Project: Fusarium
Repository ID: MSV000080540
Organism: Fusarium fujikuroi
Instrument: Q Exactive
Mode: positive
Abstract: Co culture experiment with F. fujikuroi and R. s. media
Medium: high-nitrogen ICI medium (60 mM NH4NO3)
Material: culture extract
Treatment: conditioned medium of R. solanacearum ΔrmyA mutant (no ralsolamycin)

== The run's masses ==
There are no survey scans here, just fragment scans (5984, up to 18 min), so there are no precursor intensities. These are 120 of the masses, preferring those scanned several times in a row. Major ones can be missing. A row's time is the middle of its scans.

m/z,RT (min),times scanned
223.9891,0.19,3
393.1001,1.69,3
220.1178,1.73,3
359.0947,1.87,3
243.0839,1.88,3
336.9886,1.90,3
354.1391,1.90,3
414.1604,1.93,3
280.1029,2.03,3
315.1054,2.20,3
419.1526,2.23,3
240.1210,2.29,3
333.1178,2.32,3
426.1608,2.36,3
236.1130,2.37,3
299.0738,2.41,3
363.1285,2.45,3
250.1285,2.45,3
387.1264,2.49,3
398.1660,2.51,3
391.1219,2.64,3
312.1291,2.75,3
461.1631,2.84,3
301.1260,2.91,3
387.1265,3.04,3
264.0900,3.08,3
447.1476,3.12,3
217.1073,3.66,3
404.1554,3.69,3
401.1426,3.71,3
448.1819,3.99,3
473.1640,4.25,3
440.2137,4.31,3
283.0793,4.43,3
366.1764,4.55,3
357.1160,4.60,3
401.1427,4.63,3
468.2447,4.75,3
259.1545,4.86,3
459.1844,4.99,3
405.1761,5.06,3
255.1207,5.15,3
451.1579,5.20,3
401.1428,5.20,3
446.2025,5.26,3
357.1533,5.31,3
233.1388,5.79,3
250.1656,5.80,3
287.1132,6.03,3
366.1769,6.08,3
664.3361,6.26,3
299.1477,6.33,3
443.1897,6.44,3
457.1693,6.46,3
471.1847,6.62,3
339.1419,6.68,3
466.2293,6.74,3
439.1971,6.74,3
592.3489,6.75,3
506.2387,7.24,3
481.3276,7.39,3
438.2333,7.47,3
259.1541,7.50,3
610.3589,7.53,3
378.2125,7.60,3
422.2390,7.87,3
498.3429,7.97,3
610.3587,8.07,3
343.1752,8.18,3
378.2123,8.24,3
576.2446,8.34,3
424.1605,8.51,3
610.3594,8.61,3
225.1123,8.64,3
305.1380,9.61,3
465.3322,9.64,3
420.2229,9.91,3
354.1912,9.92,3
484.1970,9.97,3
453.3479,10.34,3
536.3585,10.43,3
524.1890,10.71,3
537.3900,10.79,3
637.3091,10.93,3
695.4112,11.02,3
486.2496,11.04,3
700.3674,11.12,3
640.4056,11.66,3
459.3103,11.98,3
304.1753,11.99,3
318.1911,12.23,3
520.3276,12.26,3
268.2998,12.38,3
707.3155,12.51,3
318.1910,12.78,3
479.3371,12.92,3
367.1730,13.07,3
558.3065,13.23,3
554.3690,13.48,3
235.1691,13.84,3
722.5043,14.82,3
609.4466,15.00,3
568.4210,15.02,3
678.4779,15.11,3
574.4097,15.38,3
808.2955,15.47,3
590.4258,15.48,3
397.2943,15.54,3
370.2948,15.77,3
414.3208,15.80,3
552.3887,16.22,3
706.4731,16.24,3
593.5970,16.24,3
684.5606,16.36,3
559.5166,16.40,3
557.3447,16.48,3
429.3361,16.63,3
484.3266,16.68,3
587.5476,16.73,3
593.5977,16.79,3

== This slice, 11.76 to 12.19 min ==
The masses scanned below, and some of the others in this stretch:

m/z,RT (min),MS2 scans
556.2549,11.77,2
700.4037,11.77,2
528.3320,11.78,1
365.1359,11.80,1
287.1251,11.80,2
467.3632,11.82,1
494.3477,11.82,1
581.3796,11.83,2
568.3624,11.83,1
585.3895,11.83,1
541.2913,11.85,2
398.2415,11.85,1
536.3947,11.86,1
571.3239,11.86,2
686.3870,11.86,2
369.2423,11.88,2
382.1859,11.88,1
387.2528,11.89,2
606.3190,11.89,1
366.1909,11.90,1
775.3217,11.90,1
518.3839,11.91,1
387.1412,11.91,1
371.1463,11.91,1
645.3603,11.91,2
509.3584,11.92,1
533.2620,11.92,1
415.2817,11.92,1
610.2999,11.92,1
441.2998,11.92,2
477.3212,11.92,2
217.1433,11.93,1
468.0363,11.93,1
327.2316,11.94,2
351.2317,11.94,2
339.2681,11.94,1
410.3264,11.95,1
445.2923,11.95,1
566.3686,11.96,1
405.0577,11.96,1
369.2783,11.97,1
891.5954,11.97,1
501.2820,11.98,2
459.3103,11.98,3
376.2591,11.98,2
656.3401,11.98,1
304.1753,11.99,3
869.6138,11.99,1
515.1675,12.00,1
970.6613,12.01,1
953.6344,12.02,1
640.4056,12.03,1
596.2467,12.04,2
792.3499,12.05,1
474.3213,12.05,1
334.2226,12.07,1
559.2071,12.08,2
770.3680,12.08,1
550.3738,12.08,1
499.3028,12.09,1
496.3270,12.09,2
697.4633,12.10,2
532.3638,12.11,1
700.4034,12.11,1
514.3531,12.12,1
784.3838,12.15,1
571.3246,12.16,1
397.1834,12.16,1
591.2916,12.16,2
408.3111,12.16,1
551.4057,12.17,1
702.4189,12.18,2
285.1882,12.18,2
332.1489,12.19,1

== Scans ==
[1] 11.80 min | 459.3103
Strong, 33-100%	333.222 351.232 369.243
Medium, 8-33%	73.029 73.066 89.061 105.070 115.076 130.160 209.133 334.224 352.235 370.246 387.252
Ion formula probably C28H43O5+. Much of the strong signal is not assigned to this ion.

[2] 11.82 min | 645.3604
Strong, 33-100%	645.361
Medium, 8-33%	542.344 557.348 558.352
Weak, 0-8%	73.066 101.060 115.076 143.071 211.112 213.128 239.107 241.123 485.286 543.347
Ion formula probably C34H54NaO10+. (p = 0.54).
Annotated peaks: 73.066: C4H9O+; 101.060: C5H9O2+; 115.076: C6H11O2+; 211.112: C15H15O+; 213.128: C15H17O+; 239.107: C16H15O2+; 241.123: C16H17O2+; 645.361: C34H54NaO10+ (precursor)

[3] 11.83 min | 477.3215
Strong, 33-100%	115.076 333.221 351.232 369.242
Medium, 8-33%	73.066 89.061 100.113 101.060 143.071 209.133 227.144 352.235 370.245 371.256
Likely formula C28H44O6 ([M+H]+, ion C28H45O6+). Much of the strong signal is not assigned to this ion.

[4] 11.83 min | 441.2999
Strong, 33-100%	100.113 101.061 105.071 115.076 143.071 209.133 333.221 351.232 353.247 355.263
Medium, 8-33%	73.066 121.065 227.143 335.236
Comes out with scan 3, and together they fit one molecule, C28H44O6, as [M+H]+ there and [M+H-2H2O]+ here. So this ion is probably C28H41O4+.
Annotated peaks: 73.066: C4H9O+; 101.061: C5H9O2+; 105.071: C8H9+; 115.076: C6H11O2+; 121.065: C8H9O+; 209.133: C16H17+; 227.143: C16H19O+; 335.236: C24H31O+; 351.232: C24H31O2+; 353.247: C24H33O2+; 355.263: C24H35O2+

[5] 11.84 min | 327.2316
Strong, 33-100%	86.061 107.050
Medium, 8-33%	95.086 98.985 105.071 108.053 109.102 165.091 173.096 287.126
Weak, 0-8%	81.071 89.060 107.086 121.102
Likely formula C22H30O2 ([M+H]+, ion C22H31O2+). (p = 0.82).
Annotated peaks: 81.071: C6H9+; 95.086: C7H11+; 105.071: C8H9+; 107.050: C7H7O+; 107.086: C8H11+; 109.102: C8H13+; 121.102: C9H13+; 165.091: C10H13O2+; 173.096: C12H13O+

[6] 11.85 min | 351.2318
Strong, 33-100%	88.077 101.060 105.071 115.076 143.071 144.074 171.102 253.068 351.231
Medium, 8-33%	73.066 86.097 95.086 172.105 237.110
Low-mass fragments fit 105.071 C8H9+, 101.060 C5H9O2+, 95.086 C7H11+, 88.077 C4H10NO+, 86.097 C5H12N+, 73.066 C4H9O+. Commonly read as 86.097 (leucine or isoleucine immonium), though other structures fit.

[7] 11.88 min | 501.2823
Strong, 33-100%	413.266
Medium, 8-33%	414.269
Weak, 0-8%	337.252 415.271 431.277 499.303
Likely formula C27H42O7 ([M+Na]+, ion C27H42NaO7+). (p = 0.79). Likely class: Steroids and steroid derivatives.
Annotated peaks: 413.266: C24H38NaO4+; 431.277: C24H40NaO5+
Structure candidates for C27H42O7 [M+Na]+, most likely first: CC(=O)C(=O)OC1CCC2(C)C(C1)CC(O)C1C2CC(O)C2(C)C(C(C)CCC(=O)O)CCC12, p=0.16; COC(=O)CCC(C)C1CCC2C3C(OC=O)CC4CC(O)CCC4(C)C3CC(OC=O)C12C, p=0.04; not listed, p=0.80

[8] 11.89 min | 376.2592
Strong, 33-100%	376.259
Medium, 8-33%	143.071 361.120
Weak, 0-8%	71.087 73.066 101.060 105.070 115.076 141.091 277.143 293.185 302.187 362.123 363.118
Likely formula C21H33N3O3 ([M+H]+, ion C21H34N3O3+). (p = 0.85).
Annotated peaks: 71.087: C5H11+; 73.066: C4H9O+; 101.060: C5H9O2+; 105.070: C8H9+; 115.076: C6H11O2+; 141.091: C8H13O2+; 277.143: C14H19N3O3+•; 302.187: C17H24N3O2+; 376.259: C21H34N3O3+ (precursor)
Structure candidates for C21H33N3O3 [M+H]+, most likely first: CC(C)(C)C(=O)Nc1cc(NC(=O)C(C)(C)C)cc(NC(=O)C(C)(C)C)c1, p=0.32; not listed, p=0.68

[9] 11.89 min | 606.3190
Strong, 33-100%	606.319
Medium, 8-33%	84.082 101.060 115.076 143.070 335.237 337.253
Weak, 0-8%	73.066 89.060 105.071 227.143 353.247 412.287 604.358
Low-mass fragments fit 105.071 C8H9+, 101.060 C5H9O2+, 89.060 C4H9O2+, 84.082 C5H10N+, 73.066 C4H9O+. Commonly read as 89.060 (polyethylene glycol unit), 84.082 (lysine or pipecolate immonium), though other structures fit.

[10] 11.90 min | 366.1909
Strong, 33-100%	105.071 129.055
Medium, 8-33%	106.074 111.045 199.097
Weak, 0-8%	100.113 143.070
Ion formula probably C19H28NO6+. (p = 0.55).
Annotated peaks: 105.071: C8H9+; 111.045: C6H7O2+; 129.055: C6H9O3+; 199.097: C10H15O4+

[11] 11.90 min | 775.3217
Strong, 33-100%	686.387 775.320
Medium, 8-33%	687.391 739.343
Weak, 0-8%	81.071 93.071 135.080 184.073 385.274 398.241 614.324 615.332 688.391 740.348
Low-mass fragments fit 93.071 C7H9+, 81.071 C6H9+.

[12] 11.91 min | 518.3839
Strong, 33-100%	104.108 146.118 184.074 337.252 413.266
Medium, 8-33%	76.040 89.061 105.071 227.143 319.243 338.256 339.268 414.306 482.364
Losses from the precursor: 2 H2O to 482.364. Low-mass fragments fit 105.071 C8H9+, 104.108 C5H14NO+, 89.061 C4H9O2+, 76.040 C2H6NO2+. Commonly read as 104.108 (choline), 89.061 (polyethylene glycol unit), though other structures fit.

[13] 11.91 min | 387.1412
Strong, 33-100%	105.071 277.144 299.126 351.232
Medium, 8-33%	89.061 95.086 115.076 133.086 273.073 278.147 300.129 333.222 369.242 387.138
Low-mass fragments fit 105.071 C8H9+, 95.086 C7H11+, 89.061 C4H9O2+. Commonly read as 89.061 (polyethylene glycol unit), though other structures fit.

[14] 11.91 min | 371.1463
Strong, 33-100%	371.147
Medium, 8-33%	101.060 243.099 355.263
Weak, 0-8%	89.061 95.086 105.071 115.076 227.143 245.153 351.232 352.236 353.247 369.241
Ion formula probably C19H24NaO6+. (p = 0.72).
Annotated peaks: 89.061: C4H9O2+; 95.086: C7H11+; 101.060: C5H9O2+; 105.071: C8H9+; 115.076: C6H11O2+; 243.099: C13H16NaO3+; 371.147: C19H24NaO6+ (precursor)

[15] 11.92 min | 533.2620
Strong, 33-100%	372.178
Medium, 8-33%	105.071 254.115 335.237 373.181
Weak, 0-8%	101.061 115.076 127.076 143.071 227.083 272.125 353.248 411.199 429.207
Low-mass fragments fit 127.076 C7H11O2+, 105.071 C8H9+.

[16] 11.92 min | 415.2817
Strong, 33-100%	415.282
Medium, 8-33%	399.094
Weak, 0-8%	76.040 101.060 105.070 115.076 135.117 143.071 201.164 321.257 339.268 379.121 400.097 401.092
Ion formula C24H40NaO4+; adduct and structure open. (p = 0.95). Likely class: Steroids and steroid derivatives.
Annotated peaks: 101.060: C5H9O2+; 105.070: C8H9+; 115.076: C6H11O2+; 135.117: C10H15+; 201.164: C15H21+; 415.282: C24H40NaO4+ (precursor)

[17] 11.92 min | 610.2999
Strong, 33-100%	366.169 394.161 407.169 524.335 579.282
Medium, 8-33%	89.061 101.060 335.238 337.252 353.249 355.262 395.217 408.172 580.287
Ion formula probably C33H41N5NaO5+. Another ion of the same compound would help confirm this. (p = 0.68).
Annotated peaks: 101.060: C5H9O2+; 353.249: C24H33O2+; 394.161: C30H20N+; 407.169: C20H24N4NaO4+; 579.282: C32H38N5NaO4+•

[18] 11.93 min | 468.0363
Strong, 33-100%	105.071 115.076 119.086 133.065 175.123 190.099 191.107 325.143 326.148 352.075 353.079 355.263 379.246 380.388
Low-mass fragments fit 119.086 C9H11+, 105.071 C8H9+.

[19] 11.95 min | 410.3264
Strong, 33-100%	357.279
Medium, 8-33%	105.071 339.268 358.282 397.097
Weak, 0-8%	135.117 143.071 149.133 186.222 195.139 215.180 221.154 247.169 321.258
Level 3: C24H40O4 | [M+NH4]+ | Deoxycholic acid or isomer | CC(CCC(=O)O)C1CCC2C3CCC4CC(O)CCC4(C)C3CC(O)C12C Alternative with the same formula: ChenoDeoxyCholic acid (CC(CCC(=O)O)C1CCC2C3C(O)CC4CC(O)CCC4(C)C3CCC12C). Class: Steroids and steroid derivatives.
Annotated peaks: 105.071: C8H9+; 135.117: C10H15+; 149.133: C11H17+; 195.139: C12H19O2+; 215.180: C16H23+; 221.154: C14H21O2+; 321.258: C24H33+; 339.268: C24H35O+; 357.279: C24H37O2+

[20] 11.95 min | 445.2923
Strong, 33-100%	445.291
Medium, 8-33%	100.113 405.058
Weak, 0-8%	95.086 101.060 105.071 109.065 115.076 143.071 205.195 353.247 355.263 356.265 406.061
Ion formula probably C25H42NaO5+. Another ion of the same compound would help confirm this. (p = 0.79).
Annotated peaks: 95.086: C7H11+; 101.060: C5H9O2+; 105.071: C8H9+; 109.065: C7H9O+; 115.076: C6H11O2+; 205.195: C15H25+; 445.291: C25H42NaO5+ (precursor)

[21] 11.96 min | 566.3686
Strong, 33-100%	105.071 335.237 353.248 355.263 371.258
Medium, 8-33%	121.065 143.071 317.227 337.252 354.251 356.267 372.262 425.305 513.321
Ion formula probably C31H52NO8+. (p = 0.52).
Annotated peaks: 105.071: C8H9+; 121.065: C8H9O+; 355.263: C24H35O2+; 371.258: C24H35O3+; 425.305: C28H41O3+; 513.321: C31H45O6+

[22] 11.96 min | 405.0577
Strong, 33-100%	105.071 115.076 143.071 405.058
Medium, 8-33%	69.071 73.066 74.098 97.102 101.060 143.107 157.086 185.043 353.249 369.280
Ion formula probably C20H14NaO8+. A better scan would help confirm this.

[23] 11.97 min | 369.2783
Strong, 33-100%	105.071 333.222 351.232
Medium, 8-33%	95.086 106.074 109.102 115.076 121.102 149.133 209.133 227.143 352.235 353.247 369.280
Ion formula probably C25H37O2+. (p = 0.66).
Annotated peaks: 95.086: C7H11+; 105.071: C8H9+; 109.102: C8H13+; 115.076: C6H11O2+; 121.102: C9H13+; 149.133: C11H17+; 209.133: C16H17+; 227.143: C16H19O+; 353.247: C24H33O2+; 369.280: C25H37O2+ (precursor)

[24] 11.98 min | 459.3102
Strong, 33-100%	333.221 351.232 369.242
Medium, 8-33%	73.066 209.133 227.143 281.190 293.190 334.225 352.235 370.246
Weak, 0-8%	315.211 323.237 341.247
Elutes with scan 3, and together they fit one molecule, C28H44O6, as [M+H]+ there and [M+H-H2O]+ here. That would make the ion C28H43O5+.

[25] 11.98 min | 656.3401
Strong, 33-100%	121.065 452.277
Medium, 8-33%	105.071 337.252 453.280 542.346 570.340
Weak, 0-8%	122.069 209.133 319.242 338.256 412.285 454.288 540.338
Losses from the precursor: C3H2O3 to 570.340. Low-mass fragments fit 105.071 C8H9+.

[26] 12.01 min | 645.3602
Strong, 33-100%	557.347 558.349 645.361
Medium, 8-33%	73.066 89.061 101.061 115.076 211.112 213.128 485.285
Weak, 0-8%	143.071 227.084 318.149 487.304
Ion formula probably C34H54NaO10+. (p = 0.54).
Annotated peaks: 73.066: C4H9O+; 101.061: C5H9O2+; 115.076: C6H11O2+; 211.112: C15H15O+; 213.128: C15H17O+; 487.304: C27H44NaO6+; 645.361: C34H54NaO10+ (precursor)

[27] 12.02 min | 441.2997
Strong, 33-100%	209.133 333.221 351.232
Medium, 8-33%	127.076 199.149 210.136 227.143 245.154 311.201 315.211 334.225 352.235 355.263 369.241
Elutes with scan 3, and the two masses fit one molecule, C28H44O6, as [M+H]+ there and [M+H-2H2O]+ here. So this ion is probably C28H41O4+.
Annotated peaks: 127.076: C7H11O2+; 199.149: C15H19+; 209.133: C16H17+; 227.143: C16H19O+; 245.154: C16H21O2+; 311.201: C21H27O2+; 351.232: C24H31O2+; 355.263: C24H35O2+; 369.241: C24H33O3+

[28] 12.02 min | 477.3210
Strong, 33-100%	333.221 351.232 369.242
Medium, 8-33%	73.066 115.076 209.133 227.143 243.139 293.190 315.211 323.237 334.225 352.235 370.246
Likely formula C28H44O6 ([M+H]+, ion C28H45O6+). Much of the strong signal is not assigned to this ion.

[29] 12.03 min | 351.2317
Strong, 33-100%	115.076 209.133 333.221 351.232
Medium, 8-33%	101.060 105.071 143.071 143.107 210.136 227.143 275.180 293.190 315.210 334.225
Ion formula C24H31O2+; adduct and structure open. Possibly formed in the source. (p = 0.96).
Annotated peaks: 101.060: C5H9O2+; 105.071: C8H9+; 115.076: C6H11O2+; 143.107: C8H15O2+; 209.133: C16H17+; 227.143: C16H19O+; 275.180: C21H23+; 293.190: C21H25O+; 315.210: C24H27+; 333.221: C24H29O+; 351.232: C24H31O2+ (precursor)

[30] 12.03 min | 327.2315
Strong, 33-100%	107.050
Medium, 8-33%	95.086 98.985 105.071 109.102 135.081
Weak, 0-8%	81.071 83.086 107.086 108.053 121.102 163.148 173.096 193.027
Likely formula C22H30O2 ([M+H]+, ion C22H31O2+). (p = 0.83).
Annotated peaks: 81.071: C6H9+; 83.086: C6H11+; 95.086: C7H11+; 105.071: C8H9+; 107.050: C7H7O+; 107.086: C8H11+; 109.102: C8H13+; 121.102: C9H13+; 135.081: C9H11O+; 163.148: C12H19+; 173.096: C12H13O+

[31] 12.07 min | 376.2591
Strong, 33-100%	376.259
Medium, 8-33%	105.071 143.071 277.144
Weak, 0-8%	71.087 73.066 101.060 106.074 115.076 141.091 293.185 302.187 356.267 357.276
Likely formula C21H33N3O3 ([M+H]+, ion C21H34N3O3+). (p = 0.88).
Annotated peaks: 71.087: C5H11+; 73.066: C4H9O+; 101.060: C5H9O2+; 105.071: C8H9+; 115.076: C6H11O2+; 141.091: C8H13O2+; 277.144: C14H19N3O3+•; 302.187: C17H24N3O2+; 376.259: C21H34N3O3+ (precursor)
Structure candidates for C21H33N3O3 [M+H]+, most likely first: CC(C)(C)C(=O)Nc1cc(NC(=O)C(C)(C)C)cc(NC(=O)C(C)(C)C)c1, p=0.33; not listed, p=0.67

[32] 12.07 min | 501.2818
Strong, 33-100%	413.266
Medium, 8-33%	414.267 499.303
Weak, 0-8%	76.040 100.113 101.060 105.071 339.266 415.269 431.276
Likely formula C27H42O7 ([M+Na]+, ion C27H42NaO7+). (p = 0.80). Likely class: Steroids and steroid derivatives.
Annotated peaks: 105.071: C8H9+; 413.266: C24H38NaO4+
Structure candidates for C27H42O7 [M+Na]+, most likely first: CC(=O)C(=O)OC1CCC2(C)C(C1)CC(O)C1C2CC(O)C2(C)C(C(C)CCC(=O)O)CCC12, p=0.16; COC(=O)CCC(C)C1CCC2C3C(OC=O)CC4CC(O)CCC4(C)C3CC(OC=O)C12C, p=0.04; not listed, p=0.80

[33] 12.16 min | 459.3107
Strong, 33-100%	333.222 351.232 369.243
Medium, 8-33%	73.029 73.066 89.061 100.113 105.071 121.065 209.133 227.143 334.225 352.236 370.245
This mass peaks at the same time as that of scan 3, and together they fit one molecule, C28H44O6, as [M+H]+ there and [M+H-H2O]+ here. So this ion is probably C28H43O5+.

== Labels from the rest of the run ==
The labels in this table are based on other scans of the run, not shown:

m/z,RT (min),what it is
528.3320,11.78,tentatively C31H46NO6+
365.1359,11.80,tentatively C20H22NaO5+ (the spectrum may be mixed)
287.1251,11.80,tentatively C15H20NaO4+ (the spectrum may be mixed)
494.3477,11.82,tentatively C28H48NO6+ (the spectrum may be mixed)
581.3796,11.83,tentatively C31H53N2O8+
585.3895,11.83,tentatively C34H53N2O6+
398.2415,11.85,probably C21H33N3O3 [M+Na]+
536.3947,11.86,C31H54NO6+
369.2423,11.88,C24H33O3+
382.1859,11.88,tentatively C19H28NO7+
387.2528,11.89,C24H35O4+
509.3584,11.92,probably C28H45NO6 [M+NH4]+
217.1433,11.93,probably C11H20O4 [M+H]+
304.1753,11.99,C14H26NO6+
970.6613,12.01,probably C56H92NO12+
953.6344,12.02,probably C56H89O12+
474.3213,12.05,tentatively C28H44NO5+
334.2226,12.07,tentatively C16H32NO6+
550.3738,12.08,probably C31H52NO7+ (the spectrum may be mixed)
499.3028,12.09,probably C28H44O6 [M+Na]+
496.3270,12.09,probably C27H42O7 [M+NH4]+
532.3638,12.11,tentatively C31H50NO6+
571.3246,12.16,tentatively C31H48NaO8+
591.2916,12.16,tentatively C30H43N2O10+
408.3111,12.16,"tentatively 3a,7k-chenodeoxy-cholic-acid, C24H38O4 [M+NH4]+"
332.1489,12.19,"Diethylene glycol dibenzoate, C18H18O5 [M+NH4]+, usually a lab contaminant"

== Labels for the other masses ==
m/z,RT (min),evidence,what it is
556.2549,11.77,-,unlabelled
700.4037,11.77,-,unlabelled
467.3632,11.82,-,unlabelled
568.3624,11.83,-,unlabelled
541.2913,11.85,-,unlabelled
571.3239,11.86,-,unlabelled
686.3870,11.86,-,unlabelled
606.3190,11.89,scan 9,unlabelled
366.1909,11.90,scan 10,tentatively C19H28NO6+
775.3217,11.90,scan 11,unlabelled
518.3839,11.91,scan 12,unlabelled
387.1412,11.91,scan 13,unlabelled
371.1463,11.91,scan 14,tentatively C19H24NaO6+
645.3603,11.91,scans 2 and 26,tentatively C34H54NaO10+
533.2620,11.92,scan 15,unlabelled
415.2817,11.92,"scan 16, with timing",probably [M+Na]+ of the molecule that gives 410.3264 (tentatively Deoxycholic acid or an isomer)
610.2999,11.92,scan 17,tentatively C33H41N5NaO5+
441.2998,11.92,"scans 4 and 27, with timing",probably [M+H-2H2O]+ of the molecule that gives 477.3212 (C28H44O6)
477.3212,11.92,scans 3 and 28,probably C28H44O6 [M+H]+ (the spectrum may be mixed)
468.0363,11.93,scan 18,unlabelled
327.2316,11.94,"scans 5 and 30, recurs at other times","probably C22H30O2 [M+H]+ (perhaps background, or a peak's tail)"
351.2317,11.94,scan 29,probably C24H31O2+
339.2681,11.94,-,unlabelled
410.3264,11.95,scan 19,"tentatively Deoxycholic acid or an isomer, C24H40O4 [M+NH4]+"
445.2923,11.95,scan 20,tentatively C25H42NaO5+
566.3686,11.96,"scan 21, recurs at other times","tentatively C31H52NO8+ (perhaps background, or a peak's tail)"
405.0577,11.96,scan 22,tentatively C20H14NaO8+
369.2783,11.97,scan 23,tentatively C25H37O2+
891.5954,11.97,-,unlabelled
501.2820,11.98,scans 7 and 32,probably C27H42O7 [M+Na]+
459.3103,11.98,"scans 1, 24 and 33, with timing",probably [M+H-H2O]+ of the molecule that gives 477.3212 (C28H44O6)
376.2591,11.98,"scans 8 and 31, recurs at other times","probably C21H33N3O3 [M+H]+ (perhaps background, or a peak's tail)"
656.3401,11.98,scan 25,unlabelled
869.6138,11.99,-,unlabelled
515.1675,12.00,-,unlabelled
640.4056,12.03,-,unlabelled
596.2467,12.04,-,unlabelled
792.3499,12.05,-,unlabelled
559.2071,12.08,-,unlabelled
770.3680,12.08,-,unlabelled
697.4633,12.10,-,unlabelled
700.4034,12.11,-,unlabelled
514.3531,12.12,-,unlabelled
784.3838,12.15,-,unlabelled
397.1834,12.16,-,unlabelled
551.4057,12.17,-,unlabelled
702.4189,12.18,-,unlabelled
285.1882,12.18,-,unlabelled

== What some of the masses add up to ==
- At 11.92 min, 3 masses probably come from one molecule, C28H44O6: 477.3212 [M+H]+, 459.3103 [M+H-H2O]+ and 441.2998 [M+H-2H2O]+.
- At 11.95 min, 2 masses probably come from one molecule, tentatively Deoxycholic acid or an isomer (C24H40O4): 410.3264 [M+NH4]+ and 415.2817 [M+Na]+.